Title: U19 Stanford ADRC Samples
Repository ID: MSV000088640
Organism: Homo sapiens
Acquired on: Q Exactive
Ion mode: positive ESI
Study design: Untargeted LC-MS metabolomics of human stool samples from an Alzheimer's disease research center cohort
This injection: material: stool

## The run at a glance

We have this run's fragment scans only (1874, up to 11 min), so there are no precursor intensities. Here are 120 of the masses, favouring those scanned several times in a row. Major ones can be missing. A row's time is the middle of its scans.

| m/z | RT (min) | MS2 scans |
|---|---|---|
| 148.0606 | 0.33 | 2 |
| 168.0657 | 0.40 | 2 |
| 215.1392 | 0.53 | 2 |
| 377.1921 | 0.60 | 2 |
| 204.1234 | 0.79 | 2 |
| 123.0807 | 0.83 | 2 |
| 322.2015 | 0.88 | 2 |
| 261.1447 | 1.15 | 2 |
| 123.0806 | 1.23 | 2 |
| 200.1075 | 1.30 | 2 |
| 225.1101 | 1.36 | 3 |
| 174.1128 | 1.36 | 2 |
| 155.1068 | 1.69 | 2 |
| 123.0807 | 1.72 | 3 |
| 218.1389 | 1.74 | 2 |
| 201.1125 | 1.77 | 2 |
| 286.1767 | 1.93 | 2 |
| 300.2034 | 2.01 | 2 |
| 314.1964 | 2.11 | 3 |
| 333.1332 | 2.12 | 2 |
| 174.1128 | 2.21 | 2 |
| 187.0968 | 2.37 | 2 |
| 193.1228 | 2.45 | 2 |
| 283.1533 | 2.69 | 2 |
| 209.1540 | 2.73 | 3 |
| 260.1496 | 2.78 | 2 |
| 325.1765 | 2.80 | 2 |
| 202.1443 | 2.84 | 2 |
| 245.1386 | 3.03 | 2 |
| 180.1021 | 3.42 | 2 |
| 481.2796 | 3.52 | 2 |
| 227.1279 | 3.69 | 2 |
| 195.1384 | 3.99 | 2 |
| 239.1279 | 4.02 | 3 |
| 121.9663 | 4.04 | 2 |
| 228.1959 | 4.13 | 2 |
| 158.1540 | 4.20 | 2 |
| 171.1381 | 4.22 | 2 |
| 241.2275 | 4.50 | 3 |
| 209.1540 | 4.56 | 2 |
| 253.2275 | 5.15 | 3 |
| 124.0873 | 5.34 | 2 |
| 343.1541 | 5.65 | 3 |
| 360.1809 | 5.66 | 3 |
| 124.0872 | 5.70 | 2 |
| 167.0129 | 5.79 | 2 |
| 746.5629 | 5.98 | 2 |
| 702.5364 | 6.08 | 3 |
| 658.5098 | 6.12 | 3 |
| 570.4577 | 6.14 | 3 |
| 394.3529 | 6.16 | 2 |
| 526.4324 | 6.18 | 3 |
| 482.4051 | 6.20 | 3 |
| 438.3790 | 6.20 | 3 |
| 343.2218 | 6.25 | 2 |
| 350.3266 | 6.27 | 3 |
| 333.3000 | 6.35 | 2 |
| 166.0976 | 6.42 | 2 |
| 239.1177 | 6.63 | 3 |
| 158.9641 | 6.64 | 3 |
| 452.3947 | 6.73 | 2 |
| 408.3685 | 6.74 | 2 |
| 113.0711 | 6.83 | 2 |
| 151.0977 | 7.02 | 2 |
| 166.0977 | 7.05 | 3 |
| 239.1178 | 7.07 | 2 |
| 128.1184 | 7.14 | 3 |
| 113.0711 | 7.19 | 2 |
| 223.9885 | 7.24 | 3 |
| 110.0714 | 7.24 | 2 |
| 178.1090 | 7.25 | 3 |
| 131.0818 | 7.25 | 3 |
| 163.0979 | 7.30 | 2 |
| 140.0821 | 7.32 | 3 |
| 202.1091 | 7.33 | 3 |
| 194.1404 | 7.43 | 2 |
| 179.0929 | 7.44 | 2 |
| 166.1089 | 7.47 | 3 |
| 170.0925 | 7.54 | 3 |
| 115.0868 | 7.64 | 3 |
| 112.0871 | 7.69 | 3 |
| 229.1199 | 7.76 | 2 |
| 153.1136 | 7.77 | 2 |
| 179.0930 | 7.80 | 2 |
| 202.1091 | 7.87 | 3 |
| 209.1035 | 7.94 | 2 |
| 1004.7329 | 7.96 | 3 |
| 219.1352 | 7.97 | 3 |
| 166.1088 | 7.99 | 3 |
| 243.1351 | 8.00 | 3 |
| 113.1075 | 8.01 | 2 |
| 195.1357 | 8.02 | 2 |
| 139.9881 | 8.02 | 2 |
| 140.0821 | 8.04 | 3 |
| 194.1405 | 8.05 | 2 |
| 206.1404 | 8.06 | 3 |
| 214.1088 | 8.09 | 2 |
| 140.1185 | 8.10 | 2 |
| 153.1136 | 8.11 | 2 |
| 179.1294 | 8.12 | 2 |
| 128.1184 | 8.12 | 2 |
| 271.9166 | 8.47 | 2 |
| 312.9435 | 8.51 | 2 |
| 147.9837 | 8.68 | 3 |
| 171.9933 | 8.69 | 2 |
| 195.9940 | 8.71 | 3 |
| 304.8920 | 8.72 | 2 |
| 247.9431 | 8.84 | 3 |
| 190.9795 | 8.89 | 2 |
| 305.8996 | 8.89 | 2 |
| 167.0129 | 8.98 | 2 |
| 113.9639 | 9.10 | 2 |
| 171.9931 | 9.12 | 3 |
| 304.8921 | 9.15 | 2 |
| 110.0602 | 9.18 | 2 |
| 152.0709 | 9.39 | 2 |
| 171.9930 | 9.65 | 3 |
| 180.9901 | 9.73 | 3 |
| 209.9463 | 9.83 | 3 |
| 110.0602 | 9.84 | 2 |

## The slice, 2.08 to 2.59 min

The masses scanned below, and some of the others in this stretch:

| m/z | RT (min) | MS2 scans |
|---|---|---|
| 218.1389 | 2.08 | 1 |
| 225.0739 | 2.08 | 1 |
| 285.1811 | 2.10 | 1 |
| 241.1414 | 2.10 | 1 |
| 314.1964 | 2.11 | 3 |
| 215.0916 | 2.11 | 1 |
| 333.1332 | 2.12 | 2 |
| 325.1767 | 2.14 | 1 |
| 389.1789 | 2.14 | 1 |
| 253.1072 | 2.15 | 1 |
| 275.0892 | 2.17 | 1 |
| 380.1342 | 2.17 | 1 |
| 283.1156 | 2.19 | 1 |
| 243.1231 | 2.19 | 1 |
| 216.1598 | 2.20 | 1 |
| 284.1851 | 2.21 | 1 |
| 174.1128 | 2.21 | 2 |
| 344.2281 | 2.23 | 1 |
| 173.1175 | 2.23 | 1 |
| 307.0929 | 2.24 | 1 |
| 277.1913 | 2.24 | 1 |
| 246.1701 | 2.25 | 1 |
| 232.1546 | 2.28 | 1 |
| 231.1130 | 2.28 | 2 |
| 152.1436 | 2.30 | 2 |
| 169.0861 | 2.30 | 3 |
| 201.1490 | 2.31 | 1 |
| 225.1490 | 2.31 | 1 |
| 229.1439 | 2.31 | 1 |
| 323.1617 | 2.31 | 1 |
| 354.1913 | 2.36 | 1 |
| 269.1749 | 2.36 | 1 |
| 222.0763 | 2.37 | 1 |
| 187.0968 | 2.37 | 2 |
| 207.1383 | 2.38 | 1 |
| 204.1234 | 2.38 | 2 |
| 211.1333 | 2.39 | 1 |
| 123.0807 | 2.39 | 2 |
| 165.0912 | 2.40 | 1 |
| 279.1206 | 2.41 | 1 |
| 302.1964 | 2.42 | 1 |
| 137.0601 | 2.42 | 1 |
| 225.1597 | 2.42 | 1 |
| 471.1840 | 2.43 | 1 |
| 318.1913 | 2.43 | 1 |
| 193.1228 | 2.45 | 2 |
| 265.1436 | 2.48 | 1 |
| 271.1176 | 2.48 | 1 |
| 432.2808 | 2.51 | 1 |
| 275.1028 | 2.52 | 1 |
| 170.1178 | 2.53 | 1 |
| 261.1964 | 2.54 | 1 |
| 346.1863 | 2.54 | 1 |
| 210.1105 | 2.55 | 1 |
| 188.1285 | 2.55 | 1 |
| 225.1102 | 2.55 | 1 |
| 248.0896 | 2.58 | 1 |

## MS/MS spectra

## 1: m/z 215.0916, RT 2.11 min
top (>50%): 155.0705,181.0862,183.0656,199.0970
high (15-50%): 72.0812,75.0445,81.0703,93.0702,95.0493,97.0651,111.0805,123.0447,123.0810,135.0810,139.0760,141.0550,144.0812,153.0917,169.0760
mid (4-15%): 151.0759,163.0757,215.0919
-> Ion C10H15O5+, likely [M+H]+ of C10H14O5; structure open. Confidence 0.95.

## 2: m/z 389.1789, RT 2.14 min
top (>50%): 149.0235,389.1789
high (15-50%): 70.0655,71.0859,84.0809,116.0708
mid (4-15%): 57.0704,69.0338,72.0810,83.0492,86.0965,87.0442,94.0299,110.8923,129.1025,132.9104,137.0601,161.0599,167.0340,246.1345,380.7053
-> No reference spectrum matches. No confident formula. Low-mass fragments fit 129.1025 C6H13N2O+, 116.0708 C5H10NO2+, 84.0809 C5H10N+, 71.0859 C5H11+, 70.0655 C4H8N+.

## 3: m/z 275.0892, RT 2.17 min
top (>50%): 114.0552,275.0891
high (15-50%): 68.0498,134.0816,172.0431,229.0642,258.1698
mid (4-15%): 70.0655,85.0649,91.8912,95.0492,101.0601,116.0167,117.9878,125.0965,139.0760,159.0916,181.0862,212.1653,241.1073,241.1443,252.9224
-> Composition C13H16NaO5+; not identified further. This ion alone may not settle the call. Some main peaks are unassigned, so the spectrum may be mixed.

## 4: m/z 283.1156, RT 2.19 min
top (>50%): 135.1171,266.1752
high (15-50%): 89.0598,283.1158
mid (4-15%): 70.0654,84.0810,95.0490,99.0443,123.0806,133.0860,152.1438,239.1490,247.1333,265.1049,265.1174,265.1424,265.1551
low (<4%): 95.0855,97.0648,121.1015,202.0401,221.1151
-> Tentative composition C12H20NaO6+. This scan alone may not settle the call. Confidence 0.81.

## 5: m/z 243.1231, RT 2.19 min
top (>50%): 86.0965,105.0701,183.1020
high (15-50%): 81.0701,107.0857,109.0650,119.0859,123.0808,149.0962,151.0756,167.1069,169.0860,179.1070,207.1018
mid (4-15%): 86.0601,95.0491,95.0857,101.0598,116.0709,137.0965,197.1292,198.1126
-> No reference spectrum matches. No confident formula. Mass differences fit 2 H2O to 207.1018, C2H4O2 to 183.1020, CH2O2 + H2O to 179.1070, C6H10O5 to 81.0701. Low-mass fragments fit 149.0962 C10H13O+, 123.0808 C8H11O+, 119.0859 C9H11+, 105.0701 C8H9+, 86.0965 C5H12N+.

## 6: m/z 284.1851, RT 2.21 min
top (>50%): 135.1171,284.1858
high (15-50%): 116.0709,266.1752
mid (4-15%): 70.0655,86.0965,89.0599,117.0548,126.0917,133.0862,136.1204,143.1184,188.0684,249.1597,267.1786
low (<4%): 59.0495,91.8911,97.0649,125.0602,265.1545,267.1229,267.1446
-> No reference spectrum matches. Candidate ion formulas, none certain: C15H26NO4+ 0.85. If right, neutral C15H25NO4, [M+H]+. Mass differences fit H2O to 266.1752. Low-mass fragments fit 135.1171 C10H15+, 117.0548 C5H9O3+, 116.0709 C5H10NO2+, 89.0599 C4H9O2+, 86.0965 C5H12N+.

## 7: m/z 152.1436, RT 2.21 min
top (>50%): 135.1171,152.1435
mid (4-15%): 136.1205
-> Composition C10H18N+; not identified further. Confidence 1.00. Likely class: Organonitrogen compounds.

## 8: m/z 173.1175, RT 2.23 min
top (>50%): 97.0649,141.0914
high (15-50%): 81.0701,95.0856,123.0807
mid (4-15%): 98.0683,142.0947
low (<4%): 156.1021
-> Ion C9H17O3+, likely [M+H]+ of C9H16O3; structure open. Confidence 0.96.
Chance of each structure for C9H16O3 [M+H]+: methyl 3-(oxan-3-yl)propanoate, COC(=O)CCC1CCCOC1 0.11 | none of these 0.89

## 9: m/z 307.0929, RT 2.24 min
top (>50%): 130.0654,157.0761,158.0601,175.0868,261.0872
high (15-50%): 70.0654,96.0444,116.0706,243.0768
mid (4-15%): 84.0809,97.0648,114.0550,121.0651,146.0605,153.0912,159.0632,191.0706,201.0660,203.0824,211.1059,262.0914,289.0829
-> Ion C14H15N2O6+, likely [M+H]+ of C14H14N2O6; structure open. Confidence 0.93.

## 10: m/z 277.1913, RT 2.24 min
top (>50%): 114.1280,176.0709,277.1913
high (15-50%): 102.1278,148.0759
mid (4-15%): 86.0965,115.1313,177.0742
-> Ion C16H25N2O2+, likely [M+H]+ of C16H24N2O2; structure open. Confidence 0.95. Likely class: Indoles and derivatives.
Chance of each structure for C16H24N2O2 [M+H]+: 4-[2-(dipropylamino)ethyl]-7-hydroxy-1,3-dihydroindol-2-one, CCCN(CCC)CCc1ccc(O)c2c1CC(=O)N2 0.16 | none of these 0.84

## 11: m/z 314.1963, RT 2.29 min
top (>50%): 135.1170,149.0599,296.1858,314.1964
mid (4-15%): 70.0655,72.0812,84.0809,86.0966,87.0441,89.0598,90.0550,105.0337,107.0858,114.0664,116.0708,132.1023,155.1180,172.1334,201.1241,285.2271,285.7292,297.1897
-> Composition C16H28NO5+; not identified further. Confidence 0.93.

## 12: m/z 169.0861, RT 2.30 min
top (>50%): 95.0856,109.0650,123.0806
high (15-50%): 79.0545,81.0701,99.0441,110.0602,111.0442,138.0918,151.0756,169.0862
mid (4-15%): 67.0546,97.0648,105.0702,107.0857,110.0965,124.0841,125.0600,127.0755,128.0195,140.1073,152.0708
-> Composition C9H13O3+; not identified further. This scan alone may not settle the call. Confidence 0.98.

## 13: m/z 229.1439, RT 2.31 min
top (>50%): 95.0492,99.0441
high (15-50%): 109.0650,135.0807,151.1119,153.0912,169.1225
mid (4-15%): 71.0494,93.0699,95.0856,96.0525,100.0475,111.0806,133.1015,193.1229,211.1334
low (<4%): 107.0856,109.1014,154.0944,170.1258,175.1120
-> Ion C12H21O4+, likely [M+H]+ of C12H20O4; structure open. Confidence 0.96.

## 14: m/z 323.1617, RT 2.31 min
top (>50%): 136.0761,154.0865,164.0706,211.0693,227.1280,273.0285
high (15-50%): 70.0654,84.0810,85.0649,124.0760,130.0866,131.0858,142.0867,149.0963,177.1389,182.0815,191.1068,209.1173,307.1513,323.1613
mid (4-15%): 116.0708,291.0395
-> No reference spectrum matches. No confident formula. Low-mass fragments fit 154.0865 C8H12NO2+, 142.0867 C7H12NO2+, 136.0761 C8H10NO+, 85.0649 C5H9O+, 84.0810 C5H10N+.

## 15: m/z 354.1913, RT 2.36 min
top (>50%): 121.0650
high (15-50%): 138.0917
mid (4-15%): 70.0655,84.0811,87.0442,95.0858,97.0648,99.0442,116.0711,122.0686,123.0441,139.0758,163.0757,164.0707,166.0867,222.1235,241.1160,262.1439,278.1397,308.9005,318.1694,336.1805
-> Ion C18H28NO6+, likely [M+H]+ of C18H27NO6; structure open. Confidence 0.87. Likely class: Phenols.

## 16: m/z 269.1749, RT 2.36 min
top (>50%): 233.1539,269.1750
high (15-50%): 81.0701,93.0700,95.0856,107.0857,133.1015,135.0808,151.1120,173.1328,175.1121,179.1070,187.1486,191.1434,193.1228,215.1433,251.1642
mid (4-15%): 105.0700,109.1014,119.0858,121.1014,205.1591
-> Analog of Verrucarol (CC1=CC2OC3CC(O)C(C)(C2(CO)CC1)C31CO1); mass difference +2.0157, +H2. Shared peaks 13, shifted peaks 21. Formula C15H24O4, [M+H]+. Treat the relationship as a lead only.

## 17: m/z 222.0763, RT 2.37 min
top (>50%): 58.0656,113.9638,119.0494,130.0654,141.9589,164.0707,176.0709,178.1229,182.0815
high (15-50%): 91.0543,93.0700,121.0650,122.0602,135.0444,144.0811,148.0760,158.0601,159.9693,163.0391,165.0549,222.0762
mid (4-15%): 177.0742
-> Composition C11H12NO4+; not identified further. Confidence 1.00.

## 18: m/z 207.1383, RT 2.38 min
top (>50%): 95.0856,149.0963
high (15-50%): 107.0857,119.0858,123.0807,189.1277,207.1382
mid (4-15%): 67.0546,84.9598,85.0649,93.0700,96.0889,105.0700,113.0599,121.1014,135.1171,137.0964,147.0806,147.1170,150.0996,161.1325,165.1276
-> Composition C13H19O2+; not identified further. Confidence 1.00.

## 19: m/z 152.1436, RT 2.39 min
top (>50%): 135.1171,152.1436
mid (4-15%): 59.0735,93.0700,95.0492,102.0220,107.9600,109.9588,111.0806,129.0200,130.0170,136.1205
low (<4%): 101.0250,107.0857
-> Composition C10H18N+; not identified further. Confidence 1.00.

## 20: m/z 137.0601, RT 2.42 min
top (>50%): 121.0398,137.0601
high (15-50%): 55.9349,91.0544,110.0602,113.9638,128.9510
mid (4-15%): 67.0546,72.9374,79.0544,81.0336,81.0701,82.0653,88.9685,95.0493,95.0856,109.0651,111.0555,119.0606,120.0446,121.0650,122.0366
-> Ion C8H9O2+, likely [M+H]+ of C8H8O2; structure open.

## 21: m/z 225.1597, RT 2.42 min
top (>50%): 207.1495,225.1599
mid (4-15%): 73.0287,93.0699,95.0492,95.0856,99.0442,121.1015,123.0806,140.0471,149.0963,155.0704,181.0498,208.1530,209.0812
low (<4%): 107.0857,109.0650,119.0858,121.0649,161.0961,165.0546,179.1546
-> Ion C12H21N2O2+, likely [M+H]+ of C12H20N2O2; structure open. Confidence 0.96.

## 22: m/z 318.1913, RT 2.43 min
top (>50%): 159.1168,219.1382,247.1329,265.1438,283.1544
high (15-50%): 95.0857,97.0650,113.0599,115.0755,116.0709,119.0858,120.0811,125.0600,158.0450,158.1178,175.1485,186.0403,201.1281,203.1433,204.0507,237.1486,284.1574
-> Composition C15H28NO6+; not identified further. Confidence 0.97.

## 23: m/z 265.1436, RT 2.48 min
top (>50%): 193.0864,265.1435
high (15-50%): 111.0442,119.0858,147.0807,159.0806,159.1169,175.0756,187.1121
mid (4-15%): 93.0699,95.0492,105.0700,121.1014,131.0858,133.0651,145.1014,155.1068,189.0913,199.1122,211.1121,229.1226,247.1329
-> Composition C15H21O4+; not identified further. Confidence 1.00.

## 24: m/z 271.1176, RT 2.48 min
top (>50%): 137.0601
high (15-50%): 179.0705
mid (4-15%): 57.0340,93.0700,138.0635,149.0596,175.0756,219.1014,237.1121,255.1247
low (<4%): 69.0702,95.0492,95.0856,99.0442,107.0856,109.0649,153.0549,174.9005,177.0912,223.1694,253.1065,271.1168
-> Ion C13H19O6+, likely [M+H]+ of C13H18O6; structure open. Confidence 0.91.

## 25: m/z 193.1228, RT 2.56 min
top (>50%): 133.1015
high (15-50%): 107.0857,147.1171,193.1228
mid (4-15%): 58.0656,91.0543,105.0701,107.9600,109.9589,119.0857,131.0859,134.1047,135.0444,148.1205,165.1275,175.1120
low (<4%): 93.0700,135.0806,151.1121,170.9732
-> Composition C12H17O2+; not identified further. Confidence 1.00.
Chance of each structure for C12H16O2 [M+H]+: CC(=O)OC1CC2CC1C1CC=CC21 0.11 | C=C(C)C1C=CC2(C)OC(=O)CC2C1 0.06 | none of these 0.83

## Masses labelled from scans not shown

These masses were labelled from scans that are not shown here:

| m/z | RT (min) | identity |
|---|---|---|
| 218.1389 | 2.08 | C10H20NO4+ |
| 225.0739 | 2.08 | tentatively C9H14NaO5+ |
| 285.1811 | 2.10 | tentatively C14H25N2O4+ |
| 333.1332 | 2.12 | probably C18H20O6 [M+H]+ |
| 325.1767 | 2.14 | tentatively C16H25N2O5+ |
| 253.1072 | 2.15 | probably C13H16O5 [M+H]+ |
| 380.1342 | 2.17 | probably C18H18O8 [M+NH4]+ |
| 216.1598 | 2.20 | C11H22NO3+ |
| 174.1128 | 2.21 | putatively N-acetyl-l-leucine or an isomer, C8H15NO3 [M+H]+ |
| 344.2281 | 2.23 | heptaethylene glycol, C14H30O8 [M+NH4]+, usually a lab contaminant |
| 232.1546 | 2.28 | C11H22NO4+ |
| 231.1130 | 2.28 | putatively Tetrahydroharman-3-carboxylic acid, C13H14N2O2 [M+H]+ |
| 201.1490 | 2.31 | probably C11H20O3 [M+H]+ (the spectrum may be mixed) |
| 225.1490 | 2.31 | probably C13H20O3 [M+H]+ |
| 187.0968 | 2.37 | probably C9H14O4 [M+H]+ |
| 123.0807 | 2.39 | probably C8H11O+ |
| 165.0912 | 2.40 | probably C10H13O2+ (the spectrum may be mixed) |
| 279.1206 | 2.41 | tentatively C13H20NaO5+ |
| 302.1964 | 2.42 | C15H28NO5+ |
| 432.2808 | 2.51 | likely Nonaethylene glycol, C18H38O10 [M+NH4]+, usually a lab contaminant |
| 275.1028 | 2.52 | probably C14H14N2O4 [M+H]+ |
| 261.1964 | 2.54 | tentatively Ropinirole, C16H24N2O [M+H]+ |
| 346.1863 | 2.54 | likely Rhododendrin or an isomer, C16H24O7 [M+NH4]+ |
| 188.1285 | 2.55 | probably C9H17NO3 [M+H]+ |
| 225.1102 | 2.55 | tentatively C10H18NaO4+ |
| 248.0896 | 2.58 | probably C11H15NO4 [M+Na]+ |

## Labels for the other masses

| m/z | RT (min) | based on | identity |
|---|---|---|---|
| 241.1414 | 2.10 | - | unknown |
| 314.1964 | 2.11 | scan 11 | C16H28NO5+ |
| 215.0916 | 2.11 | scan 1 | probably C10H14O5 [M+H]+ |
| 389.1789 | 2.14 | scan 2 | unknown |
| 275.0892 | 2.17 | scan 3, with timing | probably [M+Na]+ of the molecule that gives 253.1072 (C13H16O5) |
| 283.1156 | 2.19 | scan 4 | tentatively C12H20NaO6+ |
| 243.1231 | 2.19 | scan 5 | unknown |
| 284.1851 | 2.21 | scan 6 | unknown |
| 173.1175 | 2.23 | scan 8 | probably C9H16O3 [M+H]+ |
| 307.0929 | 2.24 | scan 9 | probably C14H14N2O6 [M+H]+ |
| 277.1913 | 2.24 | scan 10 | probably C16H24N2O2 [M+H]+ |
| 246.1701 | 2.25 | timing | probably [M+NH4]+ of the molecule that gives 229.1439 (C12H20O4) |
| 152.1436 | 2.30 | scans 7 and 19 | C10H18N+ |
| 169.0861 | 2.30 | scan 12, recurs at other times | probably C9H13O3+ (perhaps background, or a peak's tail) |
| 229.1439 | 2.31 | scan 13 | probably C12H20O4 [M+H]+ |
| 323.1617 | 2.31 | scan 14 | unknown |
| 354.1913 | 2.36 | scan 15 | probably C18H27NO6 [M+H]+ |
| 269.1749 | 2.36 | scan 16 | probably C15H24O4 [M+H]+ |
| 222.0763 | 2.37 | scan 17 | C11H12NO4+ |
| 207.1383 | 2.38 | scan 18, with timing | probably [M+H-H2O]+ of the molecule that gives 225.1490 (C13H20O3) |
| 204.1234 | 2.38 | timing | probably [M+NH4]+ of the molecule that gives 187.0968 (C9H14O4) |
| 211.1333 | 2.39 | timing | probably [M+H-H2O]+ of the molecule that gives 229.1439 (C12H20O4) |
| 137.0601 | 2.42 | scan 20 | probably C8H8O2 [M+H]+ |
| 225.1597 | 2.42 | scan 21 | probably C12H20N2O2 [M+H]+ |
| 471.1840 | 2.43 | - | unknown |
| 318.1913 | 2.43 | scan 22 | C15H28NO6+ |
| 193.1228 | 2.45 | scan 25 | C12H17O2+ |
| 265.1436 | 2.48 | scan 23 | C15H21O4+ |
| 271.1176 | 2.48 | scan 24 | probably C13H18O6 [M+H]+ |
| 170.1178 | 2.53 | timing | probably [M+H-H2O]+ of the molecule that gives 188.1285 (C9H17NO3) |
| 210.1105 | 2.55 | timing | probably [M+Na]+ of the molecule that gives 188.1285 (C9H17NO3) |

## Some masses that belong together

- At 2.15 min, 2 masses probably come from one molecule, C13H16O5: 253.1072 [M+H]+ and 275.0892 [M+Na]+.
- At 2.31 min, 2 masses probably come from one molecule, C13H20O3: 225.1490 [M+H]+ and 207.1383 [M+H-H2O]+.
- At 2.31 min, 3 masses probably come from one molecule, C12H20O4: 229.1439 [M+H]+, 246.1701 [M+NH4]+ and 211.1333 [M+H-H2O]+.
- At 2.37 min, 2 masses probably come from one molecule, C9H14O4: 187.0968 [M+H]+ and 204.1234 [M+NH4]+.
- At 2.55 min, 3 masses probably come from one molecule, C9H17NO3: 188.1285 [M+H]+, 210.1105 [M+Na]+ and 170.1178 [M+H-H2O]+.